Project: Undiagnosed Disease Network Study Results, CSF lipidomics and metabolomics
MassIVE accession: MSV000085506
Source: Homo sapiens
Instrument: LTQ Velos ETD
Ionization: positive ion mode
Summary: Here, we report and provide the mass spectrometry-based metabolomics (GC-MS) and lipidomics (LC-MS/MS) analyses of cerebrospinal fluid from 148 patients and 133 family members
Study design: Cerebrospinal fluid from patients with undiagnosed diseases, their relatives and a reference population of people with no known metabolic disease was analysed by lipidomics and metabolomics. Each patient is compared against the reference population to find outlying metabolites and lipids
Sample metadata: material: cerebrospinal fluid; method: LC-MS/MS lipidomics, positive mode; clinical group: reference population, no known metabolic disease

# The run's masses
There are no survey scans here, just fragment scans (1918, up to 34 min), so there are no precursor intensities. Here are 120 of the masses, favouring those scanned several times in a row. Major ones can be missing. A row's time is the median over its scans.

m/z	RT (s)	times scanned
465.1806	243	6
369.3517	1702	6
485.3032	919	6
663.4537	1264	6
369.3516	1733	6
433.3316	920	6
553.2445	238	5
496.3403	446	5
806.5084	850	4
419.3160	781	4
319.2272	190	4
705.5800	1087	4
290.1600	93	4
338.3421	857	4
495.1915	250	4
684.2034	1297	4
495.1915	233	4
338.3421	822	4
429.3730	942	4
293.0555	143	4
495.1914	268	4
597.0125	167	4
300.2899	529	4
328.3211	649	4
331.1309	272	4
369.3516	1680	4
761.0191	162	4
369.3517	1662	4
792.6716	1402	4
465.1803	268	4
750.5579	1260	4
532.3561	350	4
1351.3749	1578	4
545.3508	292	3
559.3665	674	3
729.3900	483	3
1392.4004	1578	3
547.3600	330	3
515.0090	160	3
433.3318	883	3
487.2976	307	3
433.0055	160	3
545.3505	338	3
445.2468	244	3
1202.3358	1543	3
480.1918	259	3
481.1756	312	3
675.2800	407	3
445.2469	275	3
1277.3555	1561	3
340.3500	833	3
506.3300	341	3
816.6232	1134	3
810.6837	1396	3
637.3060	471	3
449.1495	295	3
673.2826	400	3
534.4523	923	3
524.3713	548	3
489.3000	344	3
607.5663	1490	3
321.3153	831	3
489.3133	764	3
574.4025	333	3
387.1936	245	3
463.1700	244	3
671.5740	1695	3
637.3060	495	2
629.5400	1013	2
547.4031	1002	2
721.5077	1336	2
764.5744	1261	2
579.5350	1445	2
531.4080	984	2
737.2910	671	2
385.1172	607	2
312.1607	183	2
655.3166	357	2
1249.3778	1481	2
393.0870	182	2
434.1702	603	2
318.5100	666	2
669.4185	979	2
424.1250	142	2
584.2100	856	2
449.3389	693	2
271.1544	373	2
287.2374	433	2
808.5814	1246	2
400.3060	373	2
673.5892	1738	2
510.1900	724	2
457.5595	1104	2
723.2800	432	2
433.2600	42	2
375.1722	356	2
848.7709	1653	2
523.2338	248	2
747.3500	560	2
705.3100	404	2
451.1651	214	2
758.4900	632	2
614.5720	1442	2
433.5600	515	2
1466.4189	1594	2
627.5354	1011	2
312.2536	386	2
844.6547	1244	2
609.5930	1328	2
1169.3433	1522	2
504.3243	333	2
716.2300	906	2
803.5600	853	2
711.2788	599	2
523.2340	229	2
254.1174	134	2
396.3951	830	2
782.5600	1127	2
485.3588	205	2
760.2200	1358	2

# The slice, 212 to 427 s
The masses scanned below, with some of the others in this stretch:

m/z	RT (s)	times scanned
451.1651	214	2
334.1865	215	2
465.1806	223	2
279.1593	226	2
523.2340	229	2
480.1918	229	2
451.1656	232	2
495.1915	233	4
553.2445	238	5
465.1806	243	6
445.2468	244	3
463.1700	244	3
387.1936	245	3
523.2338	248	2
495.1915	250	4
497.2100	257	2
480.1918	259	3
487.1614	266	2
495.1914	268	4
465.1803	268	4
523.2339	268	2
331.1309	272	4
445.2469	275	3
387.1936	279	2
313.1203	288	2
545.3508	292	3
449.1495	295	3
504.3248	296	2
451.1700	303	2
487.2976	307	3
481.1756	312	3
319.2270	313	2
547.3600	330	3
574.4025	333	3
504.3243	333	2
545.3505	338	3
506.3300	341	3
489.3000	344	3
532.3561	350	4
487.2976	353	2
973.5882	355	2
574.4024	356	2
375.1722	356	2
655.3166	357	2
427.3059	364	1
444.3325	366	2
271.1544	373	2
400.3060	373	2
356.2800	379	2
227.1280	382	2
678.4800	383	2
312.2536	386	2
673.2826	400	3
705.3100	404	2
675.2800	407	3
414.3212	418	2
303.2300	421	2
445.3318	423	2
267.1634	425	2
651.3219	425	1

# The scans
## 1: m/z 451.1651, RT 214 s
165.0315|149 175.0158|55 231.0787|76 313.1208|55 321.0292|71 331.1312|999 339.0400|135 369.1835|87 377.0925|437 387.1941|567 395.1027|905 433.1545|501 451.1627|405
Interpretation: Precursor loses H2O to 433.1545, C4H8 to 395.1027. Candidate ion formulas, none certain: C19H33O8P2+, score 0.68. The first would be C19H32O8P2 as [M+H]+. If C19H33O8P2+: assigned ions: 433.1545 C19H31O7P2+, 395.1027 C15H25O8P2+, 377.0925 C15H23O7P2+, 369.1835 C19H30O5P+, 339.0400 C11H17O8P2+, 321.0292 C11H15O7P2+, 313.1208 C15H22O5P+, 231.0787 C10H16O4P+, 175.0158 C6H8O4P+, 165.0315 C5H10O4P+. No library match.

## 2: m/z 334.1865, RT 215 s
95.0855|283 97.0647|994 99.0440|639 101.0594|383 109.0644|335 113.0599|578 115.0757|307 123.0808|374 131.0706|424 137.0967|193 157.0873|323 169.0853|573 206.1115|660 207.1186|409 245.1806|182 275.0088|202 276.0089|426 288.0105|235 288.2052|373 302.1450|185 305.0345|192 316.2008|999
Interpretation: Likely formula C15H24O7 ([M+NH4]+, ion C15H28NO7+). This scan alone may not settle the call. Confidence 0.75.
Assigned peaks:
- 169.0853 C9H13O3+
- 137.0967 C9H13O+
- 131.0706 C6H11O3+
- 123.0808 C8H11O+
- 115.0757 C6H11O2+
- 113.0599 C6H9O2+
- 109.0644 C7H9O+
- 101.0594 C5H9O2+
- 99.0440 C5H7O2+
- 97.0647 C6H9O+
- 95.0855 C7H11+

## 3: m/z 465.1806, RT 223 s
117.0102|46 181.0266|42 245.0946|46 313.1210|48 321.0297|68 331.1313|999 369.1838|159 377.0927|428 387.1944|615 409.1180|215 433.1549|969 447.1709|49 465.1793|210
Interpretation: Precursor loses CH4O to 433.1549, C4H8 to 409.1180. Candidate ion formulas, none certain: C20H35O8P2+, score 0.80. The first would be C20H34O8P2 as [M+H]+. If C20H35O8P2+: assigned ions: 447.1709 C20H33O7P2+, 433.1549 C19H31O7P2+, 409.1180 C16H27O8P2+, 377.0927 C15H23O7P2+, 369.1838 C19H30O5P+, 321.0297 C11H15O7P2+, 313.1210 C15H22O5P+, 245.0946 C11H18O4P+, 181.0266 C5H10O5P+. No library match.

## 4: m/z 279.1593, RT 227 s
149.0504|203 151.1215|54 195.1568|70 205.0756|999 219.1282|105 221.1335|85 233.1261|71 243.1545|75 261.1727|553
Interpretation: Composition C16H23O4+; not identified further. This scan alone may not settle the call. Much of the strong signal is not assigned to this ion.

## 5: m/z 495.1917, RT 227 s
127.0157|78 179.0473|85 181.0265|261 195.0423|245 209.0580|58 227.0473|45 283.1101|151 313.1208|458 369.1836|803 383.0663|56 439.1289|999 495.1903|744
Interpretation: Precursor loses C4H8 to 439.1289. Candidate ion formulas, none certain: C21H37O9P2+, score 0.64. The first would be C21H36O9P2 as [M+H]+. If C21H37O9P2+: fragment formulas: 439.1289 C17H29O9P2+, 383.0663 C13H21O9P2+, 369.1836 C19H30O5P+, 313.1208 C15H22O5P+, 283.1101 C14H20O4P+, 227.0473 C10H12O4P+, 209.0580 C7H14O5P+, 195.0423 C6H12O5P+, 181.0265 C5H10O5P+, 179.0473 C6H12O4P+, 127.0157 C2H8O4P+. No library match.

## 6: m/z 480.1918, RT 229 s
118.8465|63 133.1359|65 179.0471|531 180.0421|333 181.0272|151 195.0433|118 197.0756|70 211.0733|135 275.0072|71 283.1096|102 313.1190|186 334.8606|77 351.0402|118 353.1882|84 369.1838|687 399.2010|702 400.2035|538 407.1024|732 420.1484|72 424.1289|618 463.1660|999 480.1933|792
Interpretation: Precursor loses NH3 to 463.1660, C4H8 to 424.1289. No confident formula. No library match.

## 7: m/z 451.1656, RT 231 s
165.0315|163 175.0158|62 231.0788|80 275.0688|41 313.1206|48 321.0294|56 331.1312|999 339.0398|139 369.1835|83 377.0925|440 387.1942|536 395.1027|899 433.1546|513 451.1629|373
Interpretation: Precursor loses H2O to 433.1546, C4H8 to 395.1027. Candidate ion formulas, none certain: C19H33O8P2+, score 0.23. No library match.

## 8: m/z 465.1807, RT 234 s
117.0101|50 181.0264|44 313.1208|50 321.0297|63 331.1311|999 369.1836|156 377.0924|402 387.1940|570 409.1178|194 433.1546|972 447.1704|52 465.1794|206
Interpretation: Precursor loses CH4O to 433.1546, C4H8 to 409.1178. Candidate ion formulas, none certain: C20H35O8P2+, score 0.77. The first would be C20H34O8P2 as [M+H]+. If C20H35O8P2+: assigned product ions: 447.1704 C20H33O7P2+, 433.1546 C19H31O7P2+, 409.1178 C16H27O8P2+, 377.0924 C15H23O7P2+, 369.1836 C19H30O5P+, 321.0297 C11H15O7P2+, 313.1208 C15H22O5P+, 181.0264 C5H10O5P+. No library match.

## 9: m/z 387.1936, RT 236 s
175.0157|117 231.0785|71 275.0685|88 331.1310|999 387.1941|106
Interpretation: Precursor loses C4H8 to 331.1310. Candidate ion formulas, none certain: C19H32O6P+, score 0.53. The first would be C19H31O6P as [M+H]+. If C19H32O6P+: fragments: 331.1310 C15H24O6P+, 275.0685 C11H16O6P+, 231.0785 C10H16O4P+, 175.0157 C6H8O4P+. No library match.

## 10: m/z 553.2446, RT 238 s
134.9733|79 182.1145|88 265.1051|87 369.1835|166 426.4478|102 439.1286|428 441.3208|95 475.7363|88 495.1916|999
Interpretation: No confident formula. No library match.

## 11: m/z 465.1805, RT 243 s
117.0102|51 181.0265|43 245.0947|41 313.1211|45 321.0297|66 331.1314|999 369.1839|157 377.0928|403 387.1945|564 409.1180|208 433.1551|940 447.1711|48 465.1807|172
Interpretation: Precursor loses CH4O to 433.1551, C4H8 to 409.1180. Candidate ion formulas, none certain: C20H35O8P2+, score 0.80. The first would be C20H34O8P2 as [M+H]+. If C20H35O8P2+: fragment formulas: 447.1711 C20H33O7P2+, 433.1551 C19H31O7P2+, 409.1180 C16H27O8P2+, 377.0928 C15H23O7P2+, 369.1839 C19H30O5P+, 321.0297 C11H15O7P2+, 313.1211 C15H22O5P+, 245.0947 C11H18O4P+, 181.0265 C5H10O5P+. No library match.

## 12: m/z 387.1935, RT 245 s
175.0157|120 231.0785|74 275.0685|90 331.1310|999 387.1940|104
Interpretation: Precursor loses C4H8 to 331.1310. Candidate ion formulas, none certain: C19H32O6P+, score 0.57. The first would be C19H31O6P as [M+H]+. If C19H32O6P+: peaks explained: 331.1310 C15H24O6P+, 275.0685 C11H16O6P+, 231.0785 C10H16O4P+, 175.0157 C6H8O4P+. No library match.

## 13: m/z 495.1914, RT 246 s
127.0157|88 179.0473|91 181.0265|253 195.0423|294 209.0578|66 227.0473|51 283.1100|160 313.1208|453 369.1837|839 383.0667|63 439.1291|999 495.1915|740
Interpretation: Precursor loses C4H8 to 439.1291. Candidate ion formulas, none certain: C21H37O9P2+, score 0.86. The first would be C21H36O9P2 as [M+H]+. If C21H37O9P2+: fragments: 439.1291 C17H29O9P2+, 383.0667 C13H21O9P2+, 369.1837 C19H30O5P+, 313.1208 C15H22O5P+, 283.1100 C14H20O4P+, 227.0473 C10H12O4P+, 209.0578 C7H14O5P+, 195.0423 C6H12O5P+, 181.0265 C5H10O5P+, 179.0473 C6H12O4P+, 127.0157 C2H8O4P+. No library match.

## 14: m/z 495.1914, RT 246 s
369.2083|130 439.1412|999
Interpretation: Candidate ion formulas, none certain: C22H31N4O7S+, score 0.11. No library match.

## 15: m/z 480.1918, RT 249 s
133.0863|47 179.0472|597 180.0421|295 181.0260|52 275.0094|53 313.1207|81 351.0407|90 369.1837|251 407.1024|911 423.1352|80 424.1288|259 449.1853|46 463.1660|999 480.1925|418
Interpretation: Precursor loses NH3 to 463.1660, C4H8 to 424.1288. No confident formula. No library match.

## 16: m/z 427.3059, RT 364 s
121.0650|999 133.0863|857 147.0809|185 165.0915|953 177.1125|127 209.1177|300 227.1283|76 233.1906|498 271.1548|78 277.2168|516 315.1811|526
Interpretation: [M+H]+ of C24H42O6; best candidate, uncertain: CC(C)(C)CC(C)(C)c1ccc(OCCOCCOCCOCCOCCO)cc1. Confidence 0.69. Likely class: Benzene and substituted derivatives.
Chance of each structure for C24H42O6 [M+H]+:
- CC(C)(C)CC(C)(C)c1ccc(OCCOCCOCCOCCOCCO)cc1: 69%
- CCCCCC(C)(C)c1ccc(OCCOCCOCCOCCOCCO)cc1: 4%
- other: 27%
Assigned peaks:
- 315.1811 C16H27O6+
- 277.2168 C18H29O2+
- 271.1548 C14H23O5+
- 233.1906 C16H25O+
- 227.1283 C12H19O4+
- 209.1177 C12H17O3+
- 165.0915 C10H13O2+
- 147.0809 C10H11O+
- 121.0650 C8H9O+

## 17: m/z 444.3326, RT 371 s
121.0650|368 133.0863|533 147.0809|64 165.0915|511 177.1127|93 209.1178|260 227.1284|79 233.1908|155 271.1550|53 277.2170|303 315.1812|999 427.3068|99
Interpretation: Comes out with scan 16, and the two masses fit one molecule, C24H42O6, as [M+H]+ there and [M+NH4]+ here. So this ion is probably C24H46NO6+.
Assigned peaks:
- 427.3068 C24H43O6+
- 315.1812 C16H27O6+
- 271.1550 C14H23O5+
- 233.1908 C16H25O+
- 227.1284 C12H19O4+
- 209.1178 C12H17O3+
- 165.0915 C10H13O2+
- 147.0809 C10H11O+
- 121.0650 C8H9O+

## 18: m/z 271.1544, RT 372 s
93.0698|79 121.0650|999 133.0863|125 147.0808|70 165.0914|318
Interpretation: Composition C14H23O5+; not identified further. Confidence 1.00. Likely class: Phenol ethers.
Assigned peaks:
- 165.0914 C10H13O2+
- 147.0808 C10H11O+
- 133.0863 C6H13O3+
- 121.0650 C8H9O+
- 93.0698 C7H9+

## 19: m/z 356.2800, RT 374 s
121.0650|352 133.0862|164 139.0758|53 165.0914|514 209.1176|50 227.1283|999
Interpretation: Composition C20H38NO4+; not identified further. Confidence 1.00. Likely class: Benzene and substituted derivatives.
Assigned peaks:
- 227.1283 C12H19O4+
- 165.0914 C10H13O2+
- 139.0758 C8H11O2+
- 121.0650 C8H9O+

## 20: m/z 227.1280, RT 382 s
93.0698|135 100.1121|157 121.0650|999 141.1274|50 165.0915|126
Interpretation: Composition C12H19O4+; not identified further. Confidence 1.00.
Assigned peaks:
- 165.0915 C10H13O2+
- 141.1274 C9H17O+
- 121.0650 C8H9O+
- 93.0698 C7H9+

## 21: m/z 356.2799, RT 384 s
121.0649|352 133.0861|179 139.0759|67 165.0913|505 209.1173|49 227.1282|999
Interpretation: Composition C20H38NO4+; not identified further. Confidence 1.00. Likely class: Benzene and substituted derivatives.
Assigned peaks:
- 227.1282 C12H19O4+
- 165.0913 C10H13O2+
- 139.0759 C8H11O2+
- 121.0649 C8H9O+

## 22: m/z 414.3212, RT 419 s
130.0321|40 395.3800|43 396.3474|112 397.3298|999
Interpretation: Ion formula probably C23H44NO5+. This scan alone may not settle the call. Much of the strong signal is not assigned to this ion.

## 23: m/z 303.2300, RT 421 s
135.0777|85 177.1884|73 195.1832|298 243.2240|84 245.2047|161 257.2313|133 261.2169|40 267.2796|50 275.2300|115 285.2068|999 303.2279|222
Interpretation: Ion formula probably C18H32NaO2+. This scan alone may not settle the call. Much of the strong signal is not assigned to this ion.

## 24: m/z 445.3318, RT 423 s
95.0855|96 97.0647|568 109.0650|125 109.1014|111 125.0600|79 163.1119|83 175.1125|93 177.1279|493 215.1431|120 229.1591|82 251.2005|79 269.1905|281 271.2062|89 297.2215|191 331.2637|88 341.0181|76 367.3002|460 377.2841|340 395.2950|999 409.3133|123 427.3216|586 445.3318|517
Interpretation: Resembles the [M+H]+ spectrum of a known compound (CC(CCCC(C)C1CCC2C3C(O)C=C4CC(=O)CCC4(C)C3CCC12C)C(=O)O, m/z 431.3156); the precursor differs by +CH2. (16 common, 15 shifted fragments) Formula C28H44O4, [M+H]+. Probably one more CH2 (methylated form or homolog); the site is not known. The formula is firmer than the structure.
Assigned peaks:
- 445.3318 precursor
- 427.3216 C28H43O3+
- 395.2950 C27H39O2+
- 377.2841 C27H37O+
- 367.3002 C26H39O+
- 331.2637 C22H35O2+
- 297.2215 C21H29O+
- 271.2062 C19H27O+
- 269.1905 C19H25O+
- 229.1591 C16H21O+
- 215.1431 C15H19O+
- 177.1279 C12H17O+
- 175.1125 C12H15O+
- 163.1119 C11H15O+
- 125.0600 C7H9O2+
- 109.1014 C8H13+
- 109.0650 C7H9O+
- 97.0647 C6H9O+
- 95.0855 C7H11+

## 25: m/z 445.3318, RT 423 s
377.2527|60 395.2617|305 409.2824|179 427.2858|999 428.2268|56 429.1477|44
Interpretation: Composition C28H45O4+; not identified further. This scan alone may not settle the call. Much of the strong signal is not assigned to this ion.

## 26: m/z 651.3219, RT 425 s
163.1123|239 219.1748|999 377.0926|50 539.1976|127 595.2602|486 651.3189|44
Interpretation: Precursor loses C4H8 to 595.2602. Candidate ion formulas, none certain: C30H51O15+, score 0.80. The first would be C30H50O15 as [M+H]+. If C30H51O15+: fragment formulas: 595.2602 C26H43O15+, 539.1976 C22H35O15+, 377.0926 C11H21O14+, 219.1748 C15H23O+, 163.1123 C11H15O+. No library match.

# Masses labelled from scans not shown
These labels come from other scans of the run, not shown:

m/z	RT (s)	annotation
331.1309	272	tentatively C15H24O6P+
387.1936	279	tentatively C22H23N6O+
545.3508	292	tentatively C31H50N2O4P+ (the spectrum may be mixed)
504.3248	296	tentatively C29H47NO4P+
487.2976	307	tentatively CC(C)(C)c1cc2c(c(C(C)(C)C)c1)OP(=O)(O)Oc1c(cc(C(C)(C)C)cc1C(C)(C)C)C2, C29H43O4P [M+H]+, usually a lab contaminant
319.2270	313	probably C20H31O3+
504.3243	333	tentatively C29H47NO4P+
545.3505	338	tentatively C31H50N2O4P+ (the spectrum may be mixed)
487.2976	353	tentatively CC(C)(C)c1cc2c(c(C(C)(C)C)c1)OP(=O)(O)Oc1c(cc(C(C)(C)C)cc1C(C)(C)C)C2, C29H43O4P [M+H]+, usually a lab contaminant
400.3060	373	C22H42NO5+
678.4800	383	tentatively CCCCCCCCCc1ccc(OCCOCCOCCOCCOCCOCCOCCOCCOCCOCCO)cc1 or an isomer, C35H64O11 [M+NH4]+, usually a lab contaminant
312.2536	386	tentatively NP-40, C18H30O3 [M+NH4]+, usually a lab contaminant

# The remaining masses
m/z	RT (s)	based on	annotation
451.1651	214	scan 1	unknown
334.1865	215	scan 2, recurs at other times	probably C15H24O7 [M+NH4]+ (perhaps background, or a peak's tail)
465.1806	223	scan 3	unknown
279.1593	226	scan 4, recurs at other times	probably C16H23O4+ (the spectrum may be mixed) (perhaps background, or a peak's tail)
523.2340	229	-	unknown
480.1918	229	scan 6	unknown
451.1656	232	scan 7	unknown
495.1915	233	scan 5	unknown
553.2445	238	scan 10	unknown
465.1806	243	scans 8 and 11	unknown
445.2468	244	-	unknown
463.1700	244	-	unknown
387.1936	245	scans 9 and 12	unknown
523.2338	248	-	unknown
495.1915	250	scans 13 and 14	unknown
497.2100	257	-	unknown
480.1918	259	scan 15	unknown
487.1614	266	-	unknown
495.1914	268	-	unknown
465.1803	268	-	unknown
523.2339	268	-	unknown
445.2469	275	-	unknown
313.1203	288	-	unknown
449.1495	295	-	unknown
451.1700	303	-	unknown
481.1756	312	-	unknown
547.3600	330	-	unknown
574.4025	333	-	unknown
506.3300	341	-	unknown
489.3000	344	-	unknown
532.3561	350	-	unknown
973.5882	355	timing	probably [2M+H]+ of the molecule that gives 487.2976 (C29H43O4P), usually a lab contaminant
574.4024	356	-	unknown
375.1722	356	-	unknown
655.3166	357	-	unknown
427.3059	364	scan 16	tentatively CC(C)(C)CC(C)(C)c1ccc(OCCOCCOCCOCCOCCO)cc1, C24H42O6 [M+H]+, usually a lab contaminant
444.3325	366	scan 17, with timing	probably [M+NH4]+ of the molecule that gives 427.3059 (tentatively CC(C)(C)CC(C)(C)c1ccc(OCCOCCOCCOCCOCCO)cc1), usually a lab contaminant
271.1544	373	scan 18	C14H23O5+
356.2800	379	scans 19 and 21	C20H38NO4+
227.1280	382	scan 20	C12H19O4+
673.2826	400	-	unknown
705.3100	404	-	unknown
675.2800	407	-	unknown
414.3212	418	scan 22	tentatively C23H44NO5+ (the spectrum may be mixed)
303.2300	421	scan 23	tentatively C18H32NaO2+ (the spectrum may be mixed)
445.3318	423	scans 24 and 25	probably C28H44O4 [M+H]+
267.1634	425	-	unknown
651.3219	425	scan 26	unknown

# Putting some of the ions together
- At 353 s, 2 masses probably come from one molecule, tentatively CC(C)(C)c1cc2c(c(C(C)(C)C)c1)OP(=O)(O)Oc1c(cc(C(C)(C)C)cc1C(C)(C)C)C2 (C29H43O4P), usually a lab contaminant: 487.2976 [M+H]+ and 973.5882 [2M+H]+.
- At 364 s, 2 masses probably come from one molecule, tentatively CC(C)(C)CC(C)(C)c1ccc(OCCOCCOCCOCCOCCO)cc1 (C24H42O6), usually a lab contaminant: 427.3059 [M+H]+ and 444.3325 [M+NH4]+.